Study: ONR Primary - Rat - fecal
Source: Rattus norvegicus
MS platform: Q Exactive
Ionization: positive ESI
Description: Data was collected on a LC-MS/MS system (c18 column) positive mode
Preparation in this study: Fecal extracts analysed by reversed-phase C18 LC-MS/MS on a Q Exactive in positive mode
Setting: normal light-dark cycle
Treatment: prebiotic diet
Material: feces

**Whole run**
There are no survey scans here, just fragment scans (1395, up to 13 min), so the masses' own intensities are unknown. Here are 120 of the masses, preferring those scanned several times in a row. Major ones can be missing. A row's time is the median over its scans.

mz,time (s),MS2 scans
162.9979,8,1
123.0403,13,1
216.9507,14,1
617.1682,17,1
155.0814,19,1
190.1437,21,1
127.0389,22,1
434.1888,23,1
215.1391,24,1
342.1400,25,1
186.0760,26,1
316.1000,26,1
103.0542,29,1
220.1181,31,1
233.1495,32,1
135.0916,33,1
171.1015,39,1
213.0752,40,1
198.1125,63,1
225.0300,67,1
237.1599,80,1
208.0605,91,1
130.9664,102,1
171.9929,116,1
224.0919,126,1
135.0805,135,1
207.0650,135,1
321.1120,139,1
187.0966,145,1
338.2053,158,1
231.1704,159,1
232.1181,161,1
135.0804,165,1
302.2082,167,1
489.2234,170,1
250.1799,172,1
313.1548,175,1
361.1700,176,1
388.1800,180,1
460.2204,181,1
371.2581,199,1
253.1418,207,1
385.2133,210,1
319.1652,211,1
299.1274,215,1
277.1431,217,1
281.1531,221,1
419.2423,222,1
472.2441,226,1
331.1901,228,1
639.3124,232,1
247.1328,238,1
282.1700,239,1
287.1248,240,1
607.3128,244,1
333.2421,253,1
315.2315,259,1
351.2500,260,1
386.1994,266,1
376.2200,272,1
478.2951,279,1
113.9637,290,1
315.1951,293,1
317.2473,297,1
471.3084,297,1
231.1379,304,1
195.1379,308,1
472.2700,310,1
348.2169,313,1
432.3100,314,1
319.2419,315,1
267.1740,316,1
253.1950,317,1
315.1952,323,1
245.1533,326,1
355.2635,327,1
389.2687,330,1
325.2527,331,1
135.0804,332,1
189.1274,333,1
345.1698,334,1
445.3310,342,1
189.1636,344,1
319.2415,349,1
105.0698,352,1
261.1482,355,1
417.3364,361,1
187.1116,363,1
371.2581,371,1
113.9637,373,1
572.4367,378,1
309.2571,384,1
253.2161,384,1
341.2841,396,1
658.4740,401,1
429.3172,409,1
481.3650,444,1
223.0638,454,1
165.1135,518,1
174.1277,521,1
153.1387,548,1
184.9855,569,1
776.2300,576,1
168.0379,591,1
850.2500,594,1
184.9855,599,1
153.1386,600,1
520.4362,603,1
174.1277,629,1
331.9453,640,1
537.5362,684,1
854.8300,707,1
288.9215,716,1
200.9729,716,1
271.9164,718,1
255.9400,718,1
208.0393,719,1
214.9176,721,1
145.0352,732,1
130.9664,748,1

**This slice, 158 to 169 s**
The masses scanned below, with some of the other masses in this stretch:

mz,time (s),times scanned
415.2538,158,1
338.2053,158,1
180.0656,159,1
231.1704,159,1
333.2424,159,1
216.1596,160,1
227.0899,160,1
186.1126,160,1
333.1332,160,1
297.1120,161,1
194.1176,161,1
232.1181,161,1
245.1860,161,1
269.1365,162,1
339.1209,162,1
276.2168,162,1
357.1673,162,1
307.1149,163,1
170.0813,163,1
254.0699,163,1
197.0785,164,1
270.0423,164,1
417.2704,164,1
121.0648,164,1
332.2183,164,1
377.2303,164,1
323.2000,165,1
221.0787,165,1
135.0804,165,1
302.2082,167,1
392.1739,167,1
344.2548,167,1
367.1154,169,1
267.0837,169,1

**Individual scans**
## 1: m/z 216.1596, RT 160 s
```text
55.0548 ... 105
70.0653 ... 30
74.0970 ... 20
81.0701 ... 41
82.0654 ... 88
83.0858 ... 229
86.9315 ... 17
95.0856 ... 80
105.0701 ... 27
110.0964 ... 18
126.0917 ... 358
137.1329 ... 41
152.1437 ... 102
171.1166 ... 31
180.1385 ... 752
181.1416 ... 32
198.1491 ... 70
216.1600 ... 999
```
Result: Composition C11H22NO3+; not identified further. Confidence 1.00.
Peak assignments: 55.0548: C4H7+; 70.0653: C4H8N+; 81.0701: C6H9+; 82.0654: C5H8N+; 83.0858: C6H11+; 95.0856: C7H11+; 126.0917: C7H12NO+; 137.1329: C10H17+; 152.1437: C10H18N+; 180.1385: C11H18NO+; 198.1491: C11H20NO2+; 216.1600: precursor

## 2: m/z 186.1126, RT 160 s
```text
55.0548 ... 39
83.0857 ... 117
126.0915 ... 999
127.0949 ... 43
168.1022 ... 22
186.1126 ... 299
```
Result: Composition C9H16NO3+; not identified further. Confidence 0.99.
Peak assignments: 83.0857: C6H11+; 126.0915: C7H12NO+; 186.1126: precursor

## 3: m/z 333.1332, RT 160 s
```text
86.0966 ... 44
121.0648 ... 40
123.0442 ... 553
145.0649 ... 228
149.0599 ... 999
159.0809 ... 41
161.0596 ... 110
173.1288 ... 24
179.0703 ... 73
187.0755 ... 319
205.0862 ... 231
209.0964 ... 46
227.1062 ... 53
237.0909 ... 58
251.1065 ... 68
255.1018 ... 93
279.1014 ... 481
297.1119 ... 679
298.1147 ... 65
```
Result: Composition C18H21O6+; not identified further. Confidence 1.00.
Peak assignments: 121.0648: C8H9O+; 123.0442: C7H7O2+; 145.0649: C10H9O+; 149.0599: C9H9O2+; 159.0809: C11H11O+; 161.0596: C10H9O2+; 179.0703: C10H11O3+; 187.0755: C12H11O2+; 205.0862: C12H13O3+; 209.0964: C15H13O+; 227.1062: C15H15O2+; 237.0909: C16H13O2+; 251.1065: C17H15O2+; 255.1018: C16H15O3+; 279.1014: C18H15O3+; 297.1119: C18H17O4+

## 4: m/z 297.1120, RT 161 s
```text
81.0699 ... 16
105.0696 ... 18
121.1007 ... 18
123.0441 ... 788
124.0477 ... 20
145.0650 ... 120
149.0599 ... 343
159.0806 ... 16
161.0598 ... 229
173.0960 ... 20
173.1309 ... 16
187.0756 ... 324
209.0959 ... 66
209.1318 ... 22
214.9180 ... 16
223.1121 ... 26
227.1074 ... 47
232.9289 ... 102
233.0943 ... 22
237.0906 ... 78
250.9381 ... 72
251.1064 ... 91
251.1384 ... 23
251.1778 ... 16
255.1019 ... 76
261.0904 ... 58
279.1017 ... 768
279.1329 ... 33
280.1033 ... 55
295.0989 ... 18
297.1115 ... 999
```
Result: Composition C18H17O4+; not identified further. Confidence 1.00.
Peak assignments: 123.0441: C7H7O2+; 145.0650: C10H9O+; 149.0599: C9H9O2+; 161.0598: C10H9O2+; 187.0756: C12H11O2+; 209.0959: C15H13O+; 227.1074: C15H15O2+; 237.0906: C16H13O2+; 251.1064: C17H15O2+; 255.1019: C16H15O3+; 261.0904: C18H13O2+; 279.1017: C18H15O3+; 297.1115: precursor

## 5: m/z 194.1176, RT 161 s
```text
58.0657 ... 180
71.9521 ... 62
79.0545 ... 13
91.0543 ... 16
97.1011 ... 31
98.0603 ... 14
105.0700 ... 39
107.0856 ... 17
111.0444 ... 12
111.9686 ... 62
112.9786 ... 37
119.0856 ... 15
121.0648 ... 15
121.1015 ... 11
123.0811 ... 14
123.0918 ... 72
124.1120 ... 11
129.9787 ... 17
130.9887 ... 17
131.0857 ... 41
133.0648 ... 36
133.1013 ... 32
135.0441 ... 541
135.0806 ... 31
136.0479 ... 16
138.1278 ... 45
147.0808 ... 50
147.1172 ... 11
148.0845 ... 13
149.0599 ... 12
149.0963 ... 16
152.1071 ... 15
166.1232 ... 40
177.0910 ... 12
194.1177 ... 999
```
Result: Composition C11H16NO2+; not identified further. Confidence 0.98.
Peak assignments: 58.0657: C3H8N+; 97.1011: C7H13+; 105.0700: C8H9+; 131.0857: C10H11+; 133.0648: C9H9O+; 133.1013: C10H13+; 135.0441: C8H7O2+; 135.0806: C9H11O+; 138.1278: C9H16N+; 147.0808: C10H11O+; 166.1232: C10H16NO+; 194.1177: precursor

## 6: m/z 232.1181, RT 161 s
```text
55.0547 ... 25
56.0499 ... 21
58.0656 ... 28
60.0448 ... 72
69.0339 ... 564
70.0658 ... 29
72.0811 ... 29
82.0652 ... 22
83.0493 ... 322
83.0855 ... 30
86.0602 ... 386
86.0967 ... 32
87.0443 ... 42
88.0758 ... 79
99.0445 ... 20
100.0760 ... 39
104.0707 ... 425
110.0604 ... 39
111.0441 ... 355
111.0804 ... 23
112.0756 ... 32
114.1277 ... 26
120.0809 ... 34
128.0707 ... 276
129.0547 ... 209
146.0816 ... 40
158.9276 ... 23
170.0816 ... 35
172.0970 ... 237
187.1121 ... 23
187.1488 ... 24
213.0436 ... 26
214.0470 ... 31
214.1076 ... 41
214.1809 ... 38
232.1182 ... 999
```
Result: Composition C10H18NO5+; not identified further. Confidence 0.99.
Peak assignments: 55.0547: C4H7+; 58.0656: C3H8N+; 60.0448: C2H6NO+; 69.0339: C4H5O+; 70.0658: C4H8N+; 72.0811: C4H10N+; 83.0493: C5H7O+; 83.0855: C6H11+; 86.0602: C4H8NO+; 86.0967: C5H12N+; 87.0443: C4H7O2+; 88.0758: C4H10NO+; 100.0760: C5H10NO+; 104.0707: C4H10NO2+; 110.0604: C6H8NO+; 111.0441: C6H7O2+; 111.0804: C7H11O+; 112.0756: C6H10NO+; 114.1277: C7H16N+; 120.0809: C8H10N+; 128.0707: C6H10NO2+; 129.0547: C6H9O3+; 146.0816: C6H12NO3+; 170.0816: C8H12NO3+; 172.0970: C8H14NO3+; 214.1076: C10H16NO4+; 232.1182: precursor

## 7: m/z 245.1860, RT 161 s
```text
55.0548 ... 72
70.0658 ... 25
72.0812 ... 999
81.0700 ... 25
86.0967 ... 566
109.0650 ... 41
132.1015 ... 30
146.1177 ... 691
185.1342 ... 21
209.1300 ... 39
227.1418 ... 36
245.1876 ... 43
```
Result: Likely formula C12H24N2O3 ([M+H]+, ion C12H25N2O3+). Confidence 0.99. Likely class: Carboxylic acids and derivatives.
Peak assignments: 55.0548: C4H7+; 72.0812: C4H10N+; 86.0967: C5H12N+; 109.0650: C7H9O+; 146.1177: C7H16NO2+; 245.1876: precursor

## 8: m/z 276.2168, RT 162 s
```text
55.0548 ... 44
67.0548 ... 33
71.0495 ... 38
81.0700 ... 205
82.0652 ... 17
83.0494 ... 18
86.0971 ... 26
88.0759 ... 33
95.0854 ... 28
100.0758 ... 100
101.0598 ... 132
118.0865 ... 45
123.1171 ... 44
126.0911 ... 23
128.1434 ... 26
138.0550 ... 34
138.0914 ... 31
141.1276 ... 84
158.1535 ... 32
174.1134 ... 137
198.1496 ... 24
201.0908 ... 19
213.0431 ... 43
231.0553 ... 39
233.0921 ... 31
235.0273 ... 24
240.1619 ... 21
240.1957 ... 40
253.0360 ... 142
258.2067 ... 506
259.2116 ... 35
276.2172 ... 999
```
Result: Likely formula C14H29NO4 ([M+H]+, ion C14H30NO4+). Confidence 0.82.
Peak assignments: 55.0548: C4H7+; 67.0548: C5H7+; 71.0495: C4H7O+; 81.0700: C6H9+; 86.0971: C5H12N+; 88.0759: C4H10NO+; 95.0854: C7H11+; 100.0758: C5H10NO+; 101.0598: C5H9O2+; 118.0865: C5H12NO2+; 123.1171: C9H15+; 126.0911: C7H12NO+; 128.1434: C8H18N+; 138.0914: C8H12NO+; 141.1276: C9H17O+; 158.1535: C9H20NO+; 174.1134: C8H16NO3+; 198.1496: C11H20NO2+; 240.1957: C14H26NO2+; 258.2067: C14H28NO3+; 276.2172: precursor

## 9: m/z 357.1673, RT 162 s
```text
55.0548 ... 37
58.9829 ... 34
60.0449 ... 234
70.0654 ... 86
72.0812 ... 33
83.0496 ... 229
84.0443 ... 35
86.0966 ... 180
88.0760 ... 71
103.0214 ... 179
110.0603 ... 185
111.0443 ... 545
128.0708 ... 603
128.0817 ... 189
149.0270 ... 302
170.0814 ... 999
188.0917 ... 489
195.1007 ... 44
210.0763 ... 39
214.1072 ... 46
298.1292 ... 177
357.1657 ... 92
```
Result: Low-mass fragments fit 170.0814 C8H12NO3+, 128.0817 C5H10N3O+, 128.0708 C6H10NO2+, 111.0443 C6H7O2+, 110.0603 C6H8NO+, 88.0760 C4H10NO+, 86.0966 C5H12N+, 83.0496 C5H7O+, 70.0654 C4H8N+, 60.0449 C2H6NO+. Possible markers: 86.0966 (leucine or isoleucine immonium).

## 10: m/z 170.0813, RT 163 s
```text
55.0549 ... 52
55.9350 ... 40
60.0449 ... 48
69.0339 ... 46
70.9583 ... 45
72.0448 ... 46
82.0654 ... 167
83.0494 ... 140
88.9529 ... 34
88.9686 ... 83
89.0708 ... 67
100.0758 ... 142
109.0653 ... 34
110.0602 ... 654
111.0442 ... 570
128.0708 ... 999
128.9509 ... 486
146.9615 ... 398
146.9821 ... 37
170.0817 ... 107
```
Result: Composition C8H12NO3+; not identified further. Confidence 0.96.
Peak assignments: 55.0549: C4H7+; 60.0449: C2H6NO+; 69.0339: C4H5O+; 72.0448: C3H6NO+; 82.0654: C5H8N+; 83.0494: C5H7O+; 100.0758: C5H10NO+; 110.0602: C6H8NO+; 111.0442: C6H7O2+; 128.0708: C6H10NO2+; 170.0817: precursor

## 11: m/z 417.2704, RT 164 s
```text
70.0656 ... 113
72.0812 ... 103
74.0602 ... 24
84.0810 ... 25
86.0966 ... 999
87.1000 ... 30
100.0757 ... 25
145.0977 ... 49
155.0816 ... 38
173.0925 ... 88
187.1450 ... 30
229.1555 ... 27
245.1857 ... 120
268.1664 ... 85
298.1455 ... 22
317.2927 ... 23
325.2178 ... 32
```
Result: Likely formula C19H36N4O6 ([M+H]+, ion C19H37N4O6+). Confidence 0.98. Likely class: Polypeptides.
Peak assignments: 70.0656: C4H8N+; 72.0812: C4H10N+; 86.0966: C5H12N+; 145.0977: C6H13N2O2+; 173.0925: C7H13N2O3+; 245.1857: C12H25N2O3+; 268.1664: C13H22N3O3+
Chance of each structure for C19H36N4O6 [M+H]+: CCC(C)C(NC(=O)C(CC(C)C)NC(=O)C(NC(=O)C(C)N)C(C)O)C(=O)O (in silico), p=0.07; CCC(C)C(NC(=O)C(NC(=O)C(C)N)C(C)O)C(=O)NC(CC(C)C)C(=O)O (in silico), p=0.04; CCC(C)C(NC(=O)C(NC(=O)C(NC(=O)C(C)N)C(C)O)C(C)CC)C(=O)O (in silico), p=0.03; not listed, p=0.86

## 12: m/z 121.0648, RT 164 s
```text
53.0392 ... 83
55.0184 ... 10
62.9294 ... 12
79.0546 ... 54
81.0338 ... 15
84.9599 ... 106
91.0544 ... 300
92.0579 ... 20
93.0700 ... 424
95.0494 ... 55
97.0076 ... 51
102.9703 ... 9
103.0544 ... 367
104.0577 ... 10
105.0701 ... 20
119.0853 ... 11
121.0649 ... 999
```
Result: Composition C8H9O+; not identified further. Confidence 1.00.
Peak assignments: 53.0392: C4H5+; 79.0546: C6H7+; 91.0544: C7H7+; 93.0700: C7H9+; 95.0494: C6H7O+; 103.0544: C8H7+; 121.0649: precursor

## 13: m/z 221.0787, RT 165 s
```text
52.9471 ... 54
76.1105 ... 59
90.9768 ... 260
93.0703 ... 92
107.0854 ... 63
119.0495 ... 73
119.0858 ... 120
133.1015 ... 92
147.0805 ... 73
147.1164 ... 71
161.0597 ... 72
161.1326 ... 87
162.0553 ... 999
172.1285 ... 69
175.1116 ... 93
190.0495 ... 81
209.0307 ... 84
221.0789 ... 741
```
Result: Composition C10H14NaO4+; not identified further. Another ion of the same compound would help confirm this. Much of the strong signal is not assigned to this ion.

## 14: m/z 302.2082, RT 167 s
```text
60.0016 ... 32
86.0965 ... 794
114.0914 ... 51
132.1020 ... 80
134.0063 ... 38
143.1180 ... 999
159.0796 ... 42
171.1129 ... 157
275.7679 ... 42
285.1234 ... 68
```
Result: Likely formula C14H27N3O4 ([M+H]+, ion C14H28N3O4+). Confidence 0.97.
Peak assignments: 86.0965: C5H12N+; 114.0914: C6H12NO+; 132.1020: C6H14NO2+; 143.1180: C7H15N2O+; 171.1129: C8H15N2O2+
Chance of each structure for C14H27N3O4 [M+H]+: Gly-Ile-Ile, CCC(C)C(NC(=O)C(NC(=O)CN)C(C)CC)C(=O)O, p=0.17; Gly-Leu-Ile, CCC(C)C(NC(=O)C(CC(C)C)NC(=O)CN)C(=O)O, p=0.05; Gly-Ile-Leu, CCC(C)C(NC(=O)CN)C(=O)NC(CC(C)C)C(=O)O, p=0.04; not listed, p=0.74

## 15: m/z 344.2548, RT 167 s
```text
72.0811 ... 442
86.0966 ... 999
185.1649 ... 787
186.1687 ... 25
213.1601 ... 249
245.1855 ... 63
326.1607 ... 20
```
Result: Likely formula C17H33N3O4 ([M+H]+, ion C17H34N3O4+). Confidence 0.99. Likely class: Polypeptides.
Peak assignments: 72.0811: C4H10N+; 86.0966: C5H12N+; 185.1649: C10H21N2O+; 213.1601: C11H21N2O2+; 245.1855: C12H25N2O3+
Chance of each structure for C17H33N3O4 [M+H]+: Val-Ile-Ile, CCC(C)C(NC(=O)C(NC(=O)C(N)C(C)C)C(C)CC)C(=O)O, p=0.06; Val-Ile-Leu, CCC(C)C(NC(=O)C(N)C(C)C)C(=O)NC(CC(C)C)C(=O)O, p=0.04; Val-Leu-Ile, CCC(C)C(NC(=O)C(CC(C)C)NC(=O)C(N)C(C)C)C(=O)O, p=0.03; not listed, p=0.87

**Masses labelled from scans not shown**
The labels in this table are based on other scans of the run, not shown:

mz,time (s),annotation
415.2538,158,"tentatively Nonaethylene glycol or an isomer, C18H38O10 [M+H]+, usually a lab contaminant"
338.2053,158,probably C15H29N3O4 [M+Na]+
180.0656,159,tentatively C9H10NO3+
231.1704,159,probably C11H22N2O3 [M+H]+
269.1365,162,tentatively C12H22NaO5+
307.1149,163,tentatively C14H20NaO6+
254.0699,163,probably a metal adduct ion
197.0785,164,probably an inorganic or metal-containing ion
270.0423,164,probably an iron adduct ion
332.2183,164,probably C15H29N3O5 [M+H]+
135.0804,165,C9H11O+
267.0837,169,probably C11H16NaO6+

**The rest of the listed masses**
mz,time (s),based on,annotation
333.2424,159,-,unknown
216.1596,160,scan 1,C11H22NO3+
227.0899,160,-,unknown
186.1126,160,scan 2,C9H16NO3+
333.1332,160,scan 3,C18H21O6+
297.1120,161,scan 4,C18H17O4+
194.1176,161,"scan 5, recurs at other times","C11H16NO2+ (perhaps background, or a peak's tail)"
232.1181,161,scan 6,C10H18NO5+
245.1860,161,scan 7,probably C12H24N2O3 [M+H]+
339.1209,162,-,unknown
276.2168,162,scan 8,probably C14H29NO4 [M+H]+
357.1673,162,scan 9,unknown
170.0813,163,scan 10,C8H12NO3+
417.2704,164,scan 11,probably C19H36N4O6 [M+H]+
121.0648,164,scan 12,C8H9O+
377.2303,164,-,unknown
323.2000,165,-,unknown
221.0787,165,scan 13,probably C10H14NaO4+ (the spectrum may be mixed)
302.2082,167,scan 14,probably C14H27N3O4 [M+H]+
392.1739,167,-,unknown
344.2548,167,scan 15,probably C17H33N3O4 [M+H]+
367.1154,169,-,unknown